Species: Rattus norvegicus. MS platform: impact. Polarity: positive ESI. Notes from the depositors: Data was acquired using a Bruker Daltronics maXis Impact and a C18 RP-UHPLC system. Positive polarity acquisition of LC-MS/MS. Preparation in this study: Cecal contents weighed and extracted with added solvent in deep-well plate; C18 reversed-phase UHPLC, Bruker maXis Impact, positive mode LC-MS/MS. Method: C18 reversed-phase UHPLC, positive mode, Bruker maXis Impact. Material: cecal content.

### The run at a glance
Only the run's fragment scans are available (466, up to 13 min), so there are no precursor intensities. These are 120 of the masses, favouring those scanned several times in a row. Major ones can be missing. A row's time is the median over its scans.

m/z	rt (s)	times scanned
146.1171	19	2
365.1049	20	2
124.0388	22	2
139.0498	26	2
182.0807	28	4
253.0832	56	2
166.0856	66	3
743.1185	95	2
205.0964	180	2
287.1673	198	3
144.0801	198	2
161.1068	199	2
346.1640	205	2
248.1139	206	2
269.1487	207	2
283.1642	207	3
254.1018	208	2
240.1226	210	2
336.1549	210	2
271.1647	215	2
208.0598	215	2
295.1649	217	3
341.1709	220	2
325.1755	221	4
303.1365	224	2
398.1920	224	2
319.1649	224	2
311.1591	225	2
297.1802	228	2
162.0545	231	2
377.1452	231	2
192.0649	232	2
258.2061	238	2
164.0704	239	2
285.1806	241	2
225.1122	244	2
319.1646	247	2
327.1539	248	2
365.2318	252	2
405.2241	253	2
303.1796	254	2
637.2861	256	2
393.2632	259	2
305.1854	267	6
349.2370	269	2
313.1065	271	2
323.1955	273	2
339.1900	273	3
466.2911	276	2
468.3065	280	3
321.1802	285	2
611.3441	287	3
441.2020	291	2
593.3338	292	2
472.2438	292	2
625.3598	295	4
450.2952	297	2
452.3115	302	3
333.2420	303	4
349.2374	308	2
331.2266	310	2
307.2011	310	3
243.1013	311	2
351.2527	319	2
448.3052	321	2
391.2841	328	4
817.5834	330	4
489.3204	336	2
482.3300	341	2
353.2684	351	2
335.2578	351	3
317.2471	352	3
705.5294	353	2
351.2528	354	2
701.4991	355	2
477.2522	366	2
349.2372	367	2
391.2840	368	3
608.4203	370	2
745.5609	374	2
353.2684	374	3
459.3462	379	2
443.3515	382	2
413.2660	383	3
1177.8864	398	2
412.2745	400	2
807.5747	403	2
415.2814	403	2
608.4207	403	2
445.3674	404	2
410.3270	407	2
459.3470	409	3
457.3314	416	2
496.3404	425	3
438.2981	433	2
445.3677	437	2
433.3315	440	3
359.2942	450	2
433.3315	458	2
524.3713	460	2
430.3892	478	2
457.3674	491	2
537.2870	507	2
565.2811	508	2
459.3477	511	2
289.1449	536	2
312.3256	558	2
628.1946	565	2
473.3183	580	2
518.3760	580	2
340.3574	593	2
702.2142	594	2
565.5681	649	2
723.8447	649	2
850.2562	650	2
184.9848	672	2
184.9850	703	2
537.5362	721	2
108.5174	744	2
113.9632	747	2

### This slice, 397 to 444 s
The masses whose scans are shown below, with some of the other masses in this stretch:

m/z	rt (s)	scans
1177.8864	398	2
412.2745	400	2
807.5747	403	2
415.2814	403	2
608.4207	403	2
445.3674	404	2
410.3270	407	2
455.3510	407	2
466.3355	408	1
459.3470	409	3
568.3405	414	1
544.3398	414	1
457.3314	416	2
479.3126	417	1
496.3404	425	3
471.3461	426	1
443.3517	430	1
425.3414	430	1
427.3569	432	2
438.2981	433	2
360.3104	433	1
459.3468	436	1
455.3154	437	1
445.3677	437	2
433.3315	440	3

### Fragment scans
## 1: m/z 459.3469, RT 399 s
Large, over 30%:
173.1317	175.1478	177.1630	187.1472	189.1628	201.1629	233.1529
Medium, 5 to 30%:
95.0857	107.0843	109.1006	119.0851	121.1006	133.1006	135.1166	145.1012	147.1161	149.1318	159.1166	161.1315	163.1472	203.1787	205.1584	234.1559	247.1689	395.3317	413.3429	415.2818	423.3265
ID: C29H47O4+; most likely C29H46O4 as [M+H]+. No structure assigned. Likely class: Prenol lipids.
Peaks: m/z 95.0857 C7H11+ | m/z 107.0843 C8H11+ | m/z 109.1006 C8H13+ | m/z 119.0851 C9H11+ | m/z 121.1006 C9H13+ | m/z 133.1006 C10H13+ | m/z 135.1166 C10H15+ | m/z 145.1012 C11H13+ | m/z 147.1161 C11H15+ | m/z 149.1318 C11H17+ | m/z 159.1166 C12H15+ | m/z 161.1315 C12H17+ | m/z 163.1472 C12H19+ | m/z 173.1317 C13H17+ | m/z 175.1478 C13H19+ | m/z 177.1630 C13H21+ | m/z 187.1472 C14H19+ | m/z 189.1628 C14H21+ | m/z 201.1629 C15H21+ | m/z 203.1787 C15H23+ | m/z 205.1584 C14H21O+ | m/z 233.1529 C15H21O2+ | m/z 247.1689 C16H23O2+ | m/z 395.3317 C28H43O+ (CH2O2 + H2O lost) | m/z 415.2818 C26H39O4+ (C3H8 lost) | m/z 423.3265 C29H43O2+ (2 H2O lost)

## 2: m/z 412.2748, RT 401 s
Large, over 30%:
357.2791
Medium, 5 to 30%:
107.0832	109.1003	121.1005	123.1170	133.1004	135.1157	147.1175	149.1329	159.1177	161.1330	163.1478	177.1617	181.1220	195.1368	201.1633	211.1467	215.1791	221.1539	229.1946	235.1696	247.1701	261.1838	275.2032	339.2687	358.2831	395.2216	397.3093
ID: Fragments with one fitting formula: 163.1478 C12H19+, 149.1329 C11H17+, 135.1157 C10H15+, 133.1004 C10H13+, 123.1170 C9H15+, 121.1005 C9H13+, 109.1003 C8H13+.

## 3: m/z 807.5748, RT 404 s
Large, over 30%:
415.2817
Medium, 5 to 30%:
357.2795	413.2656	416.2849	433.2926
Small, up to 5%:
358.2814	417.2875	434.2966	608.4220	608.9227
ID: Composition C48H80NaO8+; not identified further. Likely class: Steroids and steroid derivatives.
Peaks: m/z 357.2795 C24H37O2+

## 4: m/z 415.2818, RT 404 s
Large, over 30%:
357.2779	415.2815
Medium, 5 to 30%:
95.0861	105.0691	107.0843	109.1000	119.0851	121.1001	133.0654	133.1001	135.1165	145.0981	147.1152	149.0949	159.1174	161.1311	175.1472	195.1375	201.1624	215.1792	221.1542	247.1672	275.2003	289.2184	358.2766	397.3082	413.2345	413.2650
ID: [M+Na]+ of C24H40O4; probably ChenoDeoxyCholic acid, CC(CCC(=O)O)C1CCC2C3C(O)CC4CC(O)CCC4(C)C3CCC12C or a near isomer. Likely class: Steroids and steroid derivatives.
Peaks: m/z 95.0861 C7H11+ | m/z 105.0691 C8H9+ | m/z 107.0843 C8H11+ | m/z 109.1000 C8H13+ | m/z 119.0851 C9H11+ | m/z 121.1001 C9H13+ | m/z 133.1001 C10H13+ | m/z 135.1165 C10H15+ | m/z 149.0949 C10H13O+ | m/z 161.1311 C12H17+ | m/z 175.1472 C13H19+ | m/z 195.1375 C12H19O2+ | m/z 201.1624 C15H21+ | m/z 215.1792 C16H23+ | m/z 275.2003 C18H27O2+ (C6H13NaO2 lost) | m/z 357.2779 C24H37O2+ | m/z 415.2815 C24H40NaO4+ precursor

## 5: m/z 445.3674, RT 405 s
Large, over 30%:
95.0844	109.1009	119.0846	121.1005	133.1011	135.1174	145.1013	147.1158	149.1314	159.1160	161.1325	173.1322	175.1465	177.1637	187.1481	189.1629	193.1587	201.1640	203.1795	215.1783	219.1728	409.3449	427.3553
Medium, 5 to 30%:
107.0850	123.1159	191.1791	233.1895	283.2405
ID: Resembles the [M+H-H2O]+ spectrum of 5beta-Cholestane-3alpha,7alpha,26-triol (CC(CO)CCCC(C)C1CCC2C3C(O)CC4CC(O)CCC4(C)C3CCC12C, m/z 403.3571); the precursor differs by +C2H2O. (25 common, 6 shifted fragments) Ion formula C29H49O3+. The formula is firmer than the structure.
Peaks: m/z 95.0844 C7H11+ | m/z 107.0850 C8H11+ | m/z 109.1009 C8H13+ | m/z 119.0846 C9H11+ | m/z 121.1005 C9H13+ | m/z 123.1159 C9H15+ | m/z 133.1011 C10H13+ | m/z 145.1013 C11H13+ | m/z 147.1158 C11H15+ | m/z 149.1314 C11H17+ | m/z 159.1160 C12H15+ | m/z 161.1325 C12H17+ | m/z 173.1322 C13H17+ | m/z 175.1465 C13H19+ | m/z 177.1637 C13H21+ | m/z 187.1481 C14H19+ | m/z 189.1629 C14H21+ | m/z 191.1791 C14H23+ | m/z 193.1587 C13H21O+ | m/z 201.1640 C15H21+ | m/z 203.1795 C15H23+ | m/z 215.1783 C16H23+ | m/z 219.1728 C15H23O+ | m/z 233.1895 C16H25O+ | m/z 409.3449 C29H45O+ (2 H2O lost) | m/z 427.3553 C29H47O2+ (H2O lost)

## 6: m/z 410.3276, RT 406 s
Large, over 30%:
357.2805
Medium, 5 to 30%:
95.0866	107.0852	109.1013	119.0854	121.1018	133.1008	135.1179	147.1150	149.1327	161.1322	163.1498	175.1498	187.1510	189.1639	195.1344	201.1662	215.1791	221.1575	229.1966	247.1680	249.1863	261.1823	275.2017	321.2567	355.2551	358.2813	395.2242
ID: Comes out with scan 4, and the two masses fit one molecule, C24H40O4, as [M+Na]+ there and [M+NH4]+ here. That would make the ion C24H44NO4+.

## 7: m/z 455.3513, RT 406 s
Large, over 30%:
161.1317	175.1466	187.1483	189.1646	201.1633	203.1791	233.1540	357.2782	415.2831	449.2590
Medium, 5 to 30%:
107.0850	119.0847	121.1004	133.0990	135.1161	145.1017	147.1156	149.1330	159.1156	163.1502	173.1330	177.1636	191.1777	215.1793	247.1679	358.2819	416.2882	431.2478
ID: Composition C30H47O3+; not identified further.
Peaks: m/z 107.0850 C8H11+ | m/z 119.0847 C9H11+ | m/z 121.1004 C9H13+ | m/z 135.1161 C10H15+ | m/z 147.1156 C11H15+ | m/z 159.1156 C12H15+ | m/z 161.1317 C12H17+ | m/z 175.1466 C13H19+ | m/z 177.1636 C13H21+ | m/z 187.1483 C14H19+ | m/z 191.1777 C14H23+ | m/z 201.1633 C15H21+ | m/z 203.1791 C15H23+ | m/z 215.1793 C16H23+ | m/z 233.1540 C15H21O2+ | m/z 247.1679 C16H23O2+ | m/z 357.2782 C24H37O2+ (C6H10O lost)

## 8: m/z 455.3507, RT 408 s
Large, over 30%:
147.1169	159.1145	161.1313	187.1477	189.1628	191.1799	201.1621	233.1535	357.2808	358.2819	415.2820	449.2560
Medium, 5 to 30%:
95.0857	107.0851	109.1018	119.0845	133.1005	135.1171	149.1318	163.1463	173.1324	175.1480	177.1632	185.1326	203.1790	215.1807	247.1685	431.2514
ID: Composition C30H47O3+; not identified further.
Peaks: m/z 95.0857 C7H11+ | m/z 107.0851 C8H11+ | m/z 119.0845 C9H11+ | m/z 133.1005 C10H13+ | m/z 135.1171 C10H15+ | m/z 147.1169 C11H15+ | m/z 149.1318 C11H17+ | m/z 161.1313 C12H17+ | m/z 173.1324 C13H17+ | m/z 175.1480 C13H19+ | m/z 177.1632 C13H21+ | m/z 185.1326 C14H17+ | m/z 187.1477 C14H19+ | m/z 189.1628 C14H21+ | m/z 191.1799 C14H23+ | m/z 201.1621 C15H21+ | m/z 203.1790 C15H23+ | m/z 233.1535 C15H21O2+ | m/z 247.1685 C16H23O2+

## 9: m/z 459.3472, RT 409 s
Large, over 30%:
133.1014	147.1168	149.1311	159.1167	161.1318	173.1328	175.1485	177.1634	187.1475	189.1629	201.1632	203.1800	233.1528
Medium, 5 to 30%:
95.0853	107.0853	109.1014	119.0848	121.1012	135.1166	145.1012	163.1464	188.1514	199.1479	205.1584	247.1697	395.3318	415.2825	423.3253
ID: C29H47O4+; most likely C29H46O4 as [M+H]+. No structure assigned. Likely class: Prenol lipids.
Peaks: m/z 95.0853 C7H11+ | m/z 107.0853 C8H11+ | m/z 109.1014 C8H13+ | m/z 119.0848 C9H11+ | m/z 121.1012 C9H13+ | m/z 133.1014 C10H13+ | m/z 135.1166 C10H15+ | m/z 145.1012 C11H13+ | m/z 147.1168 C11H15+ | m/z 149.1311 C11H17+ | m/z 159.1167 C12H15+ | m/z 161.1318 C12H17+ | m/z 173.1328 C13H17+ | m/z 175.1485 C13H19+ | m/z 177.1634 C13H21+ | m/z 187.1475 C14H19+ | m/z 189.1629 C14H21+ | m/z 199.1479 C15H19+ | m/z 201.1632 C15H21+ | m/z 205.1584 C14H21O+ | m/z 233.1528 C15H21O2+ | m/z 247.1697 C16H23O2+ | m/z 395.3318 C28H43O+ (CH2O2 + H2O lost) | m/z 415.2825 C26H39O4+ (C3H8 lost) | m/z 423.3253 C29H43O2+ (2 H2O lost)

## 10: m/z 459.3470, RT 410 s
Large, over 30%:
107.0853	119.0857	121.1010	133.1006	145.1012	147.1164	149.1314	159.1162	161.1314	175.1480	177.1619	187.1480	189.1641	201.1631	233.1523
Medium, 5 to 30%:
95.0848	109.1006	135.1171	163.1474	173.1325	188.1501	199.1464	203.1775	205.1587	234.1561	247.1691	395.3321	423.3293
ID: C29H47O4+; most likely C29H46O4 as [M+H]+. No structure assigned. Likely class: Prenol lipids.
Peaks: m/z 95.0848 C7H11+ | m/z 107.0853 C8H11+ | m/z 109.1006 C8H13+ | m/z 119.0857 C9H11+ | m/z 121.1010 C9H13+ | m/z 133.1006 C10H13+ | m/z 135.1171 C10H15+ | m/z 145.1012 C11H13+ | m/z 147.1164 C11H15+ | m/z 149.1314 C11H17+ | m/z 159.1162 C12H15+ | m/z 161.1314 C12H17+ | m/z 163.1474 C12H19+ | m/z 173.1325 C13H17+ | m/z 175.1480 C13H19+ | m/z 187.1480 C14H19+ | m/z 189.1641 C14H21+ | m/z 199.1464 C15H19+ | m/z 201.1631 C15H21+ | m/z 203.1775 C15H23+ | m/z 205.1587 C14H21O+ | m/z 233.1523 C15H21O2+ | m/z 247.1691 C16H23O2+

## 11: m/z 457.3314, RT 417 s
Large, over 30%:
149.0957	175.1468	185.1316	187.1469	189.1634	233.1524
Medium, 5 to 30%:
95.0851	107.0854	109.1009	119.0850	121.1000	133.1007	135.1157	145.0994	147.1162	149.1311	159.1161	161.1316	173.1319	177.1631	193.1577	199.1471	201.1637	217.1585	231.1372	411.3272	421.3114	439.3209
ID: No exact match. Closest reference: Betulonic acid, C=C(C)C1CCC2(C(=O)O)CCC3(C)C(CCC4C5(C)CCC(=O)C(C)(C)C5CCC43C)C12 ([M+H]+ 455.3520), shifted by +1.9793 (+O -CH2). (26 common, 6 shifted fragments) Ion C29H45O4+, neutral C29H44O4. The scaffold is a hypothesis.
Peaks: m/z 95.0851 C7H11+ | m/z 107.0854 C8H11+ | m/z 109.1009 C8H13+ | m/z 119.0850 C9H11+ | m/z 121.1000 C9H13+ | m/z 133.1007 C10H13+ | m/z 135.1157 C10H15+ | m/z 147.1162 C11H15+ | m/z 149.0957 C10H13O+ | m/z 149.1311 C11H17+ | m/z 159.1161 C12H15+ | m/z 161.1316 C12H17+ | m/z 173.1319 C13H17+ | m/z 175.1468 C13H19+ | m/z 177.1631 C13H21+ | m/z 185.1316 C14H17+ | m/z 187.1469 C14H19+ | m/z 189.1634 C14H21+ | m/z 193.1577 C13H21O+ | m/z 201.1637 C15H21+ | m/z 217.1585 C15H21O+ | m/z 233.1524 C15H21O2+ | m/z 439.3209 C29H43O3+ (H2O lost)

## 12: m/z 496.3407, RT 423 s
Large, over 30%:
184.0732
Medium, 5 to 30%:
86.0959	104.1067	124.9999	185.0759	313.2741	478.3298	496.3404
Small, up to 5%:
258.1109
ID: Level 3: LPC 16:0 | C24H50NO7P | [M+H]+. Branching and the place of the chain on the backbone are not determined.
Peaks: m/z 86.0959 C5H12N+ | m/z 104.1067 C5H14NO+ | m/z 124.9999 C2H6O4P+ | m/z 184.0732 C5H15NO4P+ | m/z 313.2741 C19H37O3+ (C5H14NO4P lost) | m/z 478.3298 C24H49NO6P+ (H2O lost) | m/z 496.3404 C24H51NO7P+ precursor

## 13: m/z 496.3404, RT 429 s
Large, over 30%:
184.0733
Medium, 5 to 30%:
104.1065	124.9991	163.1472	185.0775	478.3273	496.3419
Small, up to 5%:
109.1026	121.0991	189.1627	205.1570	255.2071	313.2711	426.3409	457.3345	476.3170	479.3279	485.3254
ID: LPC 16:0, C24H50NO7P, [M+H]+; lysophosphatidylcholine by its class-specific fragments. The spectrum gives chain length, not branching or attachment site.
Peaks: m/z 104.1065 C5H14NO+ | m/z 124.9991 C2H6O4P+ | m/z 163.1472 C12H19+ | m/z 184.0733 C5H15NO4P+ | m/z 313.2711 C19H37O3+ (C5H14NO4P lost) | m/z 478.3273 C24H49NO6P+ (H2O lost) | m/z 496.3419 C24H51NO7P+ precursor

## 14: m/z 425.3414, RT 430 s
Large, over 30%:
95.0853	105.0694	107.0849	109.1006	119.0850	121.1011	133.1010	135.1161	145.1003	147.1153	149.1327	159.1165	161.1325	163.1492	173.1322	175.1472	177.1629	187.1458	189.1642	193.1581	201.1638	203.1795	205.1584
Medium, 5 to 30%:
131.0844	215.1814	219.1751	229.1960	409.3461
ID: Composition C29H45O2+; not identified further.
Peaks: m/z 95.0853 C7H11+ | m/z 105.0694 C8H9+ | m/z 107.0849 C8H11+ | m/z 109.1006 C8H13+ | m/z 119.0850 C9H11+ | m/z 121.1011 C9H13+ | m/z 131.0844 C10H11+ | m/z 133.1010 C10H13+ | m/z 135.1161 C10H15+ | m/z 145.1003 C11H13+ | m/z 147.1153 C11H15+ | m/z 149.1327 C11H17+ | m/z 159.1165 C12H15+ | m/z 161.1325 C12H17+ | m/z 173.1322 C13H17+ | m/z 175.1472 C13H19+ | m/z 177.1629 C13H21+ | m/z 189.1642 C14H21+ | m/z 193.1581 C13H21O+ | m/z 201.1638 C15H21+ | m/z 203.1795 C15H23+ | m/z 205.1584 C14H21O+

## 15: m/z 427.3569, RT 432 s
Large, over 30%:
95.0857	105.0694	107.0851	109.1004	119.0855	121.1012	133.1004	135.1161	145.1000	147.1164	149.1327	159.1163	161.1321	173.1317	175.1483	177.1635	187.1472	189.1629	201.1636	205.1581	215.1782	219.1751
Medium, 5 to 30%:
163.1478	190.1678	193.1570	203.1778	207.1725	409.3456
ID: Composition C29H47O2+; not identified further.
Peaks: m/z 95.0857 C7H11+ | m/z 105.0694 C8H9+ | m/z 107.0851 C8H11+ | m/z 109.1004 C8H13+ | m/z 119.0855 C9H11+ | m/z 121.1012 C9H13+ | m/z 133.1004 C10H13+ | m/z 135.1161 C10H15+ | m/z 145.1000 C11H13+ | m/z 147.1164 C11H15+ | m/z 149.1327 C11H17+ | m/z 159.1163 C12H15+ | m/z 161.1321 C12H17+ | m/z 163.1478 C12H19+ | m/z 173.1317 C13H17+ | m/z 175.1483 C13H19+ | m/z 177.1635 C13H21+ | m/z 187.1472 C14H19+ | m/z 189.1629 C14H21+ | m/z 193.1570 C13H21O+ | m/z 201.1636 C15H21+ | m/z 203.1778 C15H23+ | m/z 205.1581 C14H21O+ | m/z 207.1725 C14H23O+ | m/z 215.1782 C16H23+ | m/z 409.3456 C29H45O+ (H2O lost)

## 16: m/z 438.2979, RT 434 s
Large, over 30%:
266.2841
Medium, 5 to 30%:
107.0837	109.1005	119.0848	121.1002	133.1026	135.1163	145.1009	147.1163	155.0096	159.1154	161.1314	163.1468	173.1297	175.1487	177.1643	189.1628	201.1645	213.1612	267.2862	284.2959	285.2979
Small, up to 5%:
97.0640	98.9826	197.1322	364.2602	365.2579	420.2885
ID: Likely the lipid LPE O-16:1 (C21H44NO6P, [M+H]+).
Peaks: m/z 97.0640 C6H9O+ | m/z 109.1005 C8H13+ | m/z 119.0848 C9H11+ | m/z 121.1002 C9H13+ | m/z 135.1163 C10H15+ | m/z 145.1009 C11H13+ | m/z 147.1163 C11H15+ | m/z 155.0096 C3H8O5P+ | m/z 159.1154 C12H15+ | m/z 161.1314 C12H17+ | m/z 163.1468 C12H19+ | m/z 189.1628 C14H21+ | m/z 266.2841 C18H36N+ (C3H9O6P lost) | m/z 364.2602 C18H39NO4P+ (C3H6O2 lost)

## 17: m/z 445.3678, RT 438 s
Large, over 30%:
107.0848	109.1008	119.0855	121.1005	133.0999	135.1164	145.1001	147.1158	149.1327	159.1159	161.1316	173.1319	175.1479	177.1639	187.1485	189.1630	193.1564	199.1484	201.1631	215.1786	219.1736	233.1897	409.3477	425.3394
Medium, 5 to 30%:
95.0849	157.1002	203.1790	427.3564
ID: C29H49O3+; most likely C29H48O3 as [M+H]+. No structure assigned.
Peaks: m/z 95.0849 C7H11+ | m/z 107.0848 C8H11+ | m/z 109.1008 C8H13+ | m/z 119.0855 C9H11+ | m/z 121.1005 C9H13+ | m/z 133.0999 C10H13+ | m/z 135.1164 C10H15+ | m/z 145.1001 C11H13+ | m/z 147.1158 C11H15+ | m/z 149.1327 C11H17+ | m/z 157.1002 C12H13+ | m/z 159.1159 C12H15+ | m/z 161.1316 C12H17+ | m/z 173.1319 C13H17+ | m/z 175.1479 C13H19+ | m/z 177.1639 C13H21+ | m/z 187.1485 C14H19+ | m/z 189.1630 C14H21+ | m/z 199.1484 C15H19+ | m/z 201.1631 C15H21+ | m/z 203.1790 C15H23+ | m/z 215.1786 C16H23+ | m/z 219.1736 C15H23O+ | m/z 233.1897 C16H25O+ | m/z 427.3564 C29H47O2+ (H2O lost)

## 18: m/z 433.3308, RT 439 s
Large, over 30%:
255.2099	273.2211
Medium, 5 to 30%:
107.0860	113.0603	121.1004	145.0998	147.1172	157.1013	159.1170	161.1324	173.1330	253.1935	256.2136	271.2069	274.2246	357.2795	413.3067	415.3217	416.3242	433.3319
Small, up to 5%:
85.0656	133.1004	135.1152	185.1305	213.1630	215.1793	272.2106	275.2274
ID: Tentatively Barbourgenin, CC1C2C(CC3C4CCC5CC(O)CCC5(C)C4CCC32C)OC12CCC(CO)CO2 or a related isomer (C27H44O4, [M+H]+).
Peaks: m/z 107.0860 C8H11+ | m/z 121.1004 C9H13+ | m/z 133.1004 C10H13+ | m/z 145.0998 C11H13+ | m/z 147.1172 C11H15+ | m/z 157.1013 C12H13+ | m/z 159.1170 C12H15+ | m/z 161.1324 C12H17+ | m/z 213.1630 C16H21+ | m/z 255.2099 C19H27+ (C8H18O4 lost) | m/z 273.2211 C19H29O+ (C8H16O3 lost) | m/z 357.2795 C24H37O2+ (C3H8O2 lost) | m/z 433.3319 C27H45O4+ precursor

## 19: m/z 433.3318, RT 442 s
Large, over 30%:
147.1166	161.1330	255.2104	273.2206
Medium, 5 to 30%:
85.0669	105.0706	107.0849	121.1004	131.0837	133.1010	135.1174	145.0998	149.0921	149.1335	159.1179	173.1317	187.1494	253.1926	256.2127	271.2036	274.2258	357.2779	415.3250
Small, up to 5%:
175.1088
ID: C27H45O4+; most likely C27H44O4 as [M+H]+. No structure assigned.
Peaks: m/z 107.0849 C8H11+ | m/z 121.1004 C9H13+ | m/z 133.1010 C10H13+ | m/z 145.0998 C11H13+ | m/z 147.1166 C11H15+ | m/z 173.1317 C13H17+ | m/z 255.2104 C19H27+ (C8H18O4 lost) | m/z 271.2036 C19H27O+ (C8H18O3 lost) | m/z 273.2206 C19H29O+ (C8H16O3 lost) | m/z 357.2779 C24H37O2+ (C3H8O2 lost)

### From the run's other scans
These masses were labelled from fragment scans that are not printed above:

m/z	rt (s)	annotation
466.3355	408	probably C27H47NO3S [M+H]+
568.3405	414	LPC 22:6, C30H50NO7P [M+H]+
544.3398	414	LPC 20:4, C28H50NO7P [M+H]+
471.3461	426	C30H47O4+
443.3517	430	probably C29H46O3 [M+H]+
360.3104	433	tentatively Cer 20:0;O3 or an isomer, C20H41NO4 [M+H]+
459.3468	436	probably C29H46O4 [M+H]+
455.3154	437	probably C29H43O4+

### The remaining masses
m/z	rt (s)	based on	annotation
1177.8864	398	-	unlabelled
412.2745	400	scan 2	unlabelled
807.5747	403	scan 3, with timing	probably [2M+Na]+ of the molecule that gives 415.2814 (likely ChenoDeoxyCholic acid or an isomer)
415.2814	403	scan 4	likely ChenoDeoxyCholic acid or an isomer, C24H40O4 [M+Na]+
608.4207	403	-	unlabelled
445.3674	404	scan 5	C29H49O3+
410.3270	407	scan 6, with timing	probably [M+NH4]+ of the molecule that gives 415.2814 (likely ChenoDeoxyCholic acid or an isomer)
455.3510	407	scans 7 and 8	C30H47O3+
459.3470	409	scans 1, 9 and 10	probably C29H46O4 [M+H]+
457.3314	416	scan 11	probably C29H44O4 [M+H]+
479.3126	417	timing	probably [M+Na]+ of the molecule that gives 457.3314 (C29H44O4)
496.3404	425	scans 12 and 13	LPC 16:0, C24H50NO7P [M+H]+
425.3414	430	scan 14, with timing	probably [M+H-H2O]+ of the molecule that gives 443.3517 (C29H46O3)
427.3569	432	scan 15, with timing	probably [M+H-H2O]+ of the molecule that gives 445.3677 (C29H48O3)
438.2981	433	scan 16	likely LPE O-16:1, C21H44NO6P [M+H]+
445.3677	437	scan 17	probably C29H48O3 [M+H]+
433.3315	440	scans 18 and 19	tentatively Barbourgenin or an isomer, C27H44O4 [M+H]+

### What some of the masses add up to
- At 403 s, 3 masses probably come from one molecule, likely ChenoDeoxyCholic acid or an isomer (C24H40O4): 415.2814 [M+Na]+, 410.3270 [M+NH4]+ and 807.5747 [2M+Na]+.
- At 416 s, 2 masses probably come from one molecule, C29H44O4: 457.3314 [M+H]+ and 479.3126 [M+Na]+.
- At 430 s, 2 masses probably come from one molecule, C29H46O3: 443.3517 [M+H]+ and 425.3414 [M+H-H2O]+.
- At 437 s, 2 masses probably come from one molecule, C29H48O3: 445.3677 [M+H]+ and 427.3569 [M+H-H2O]+.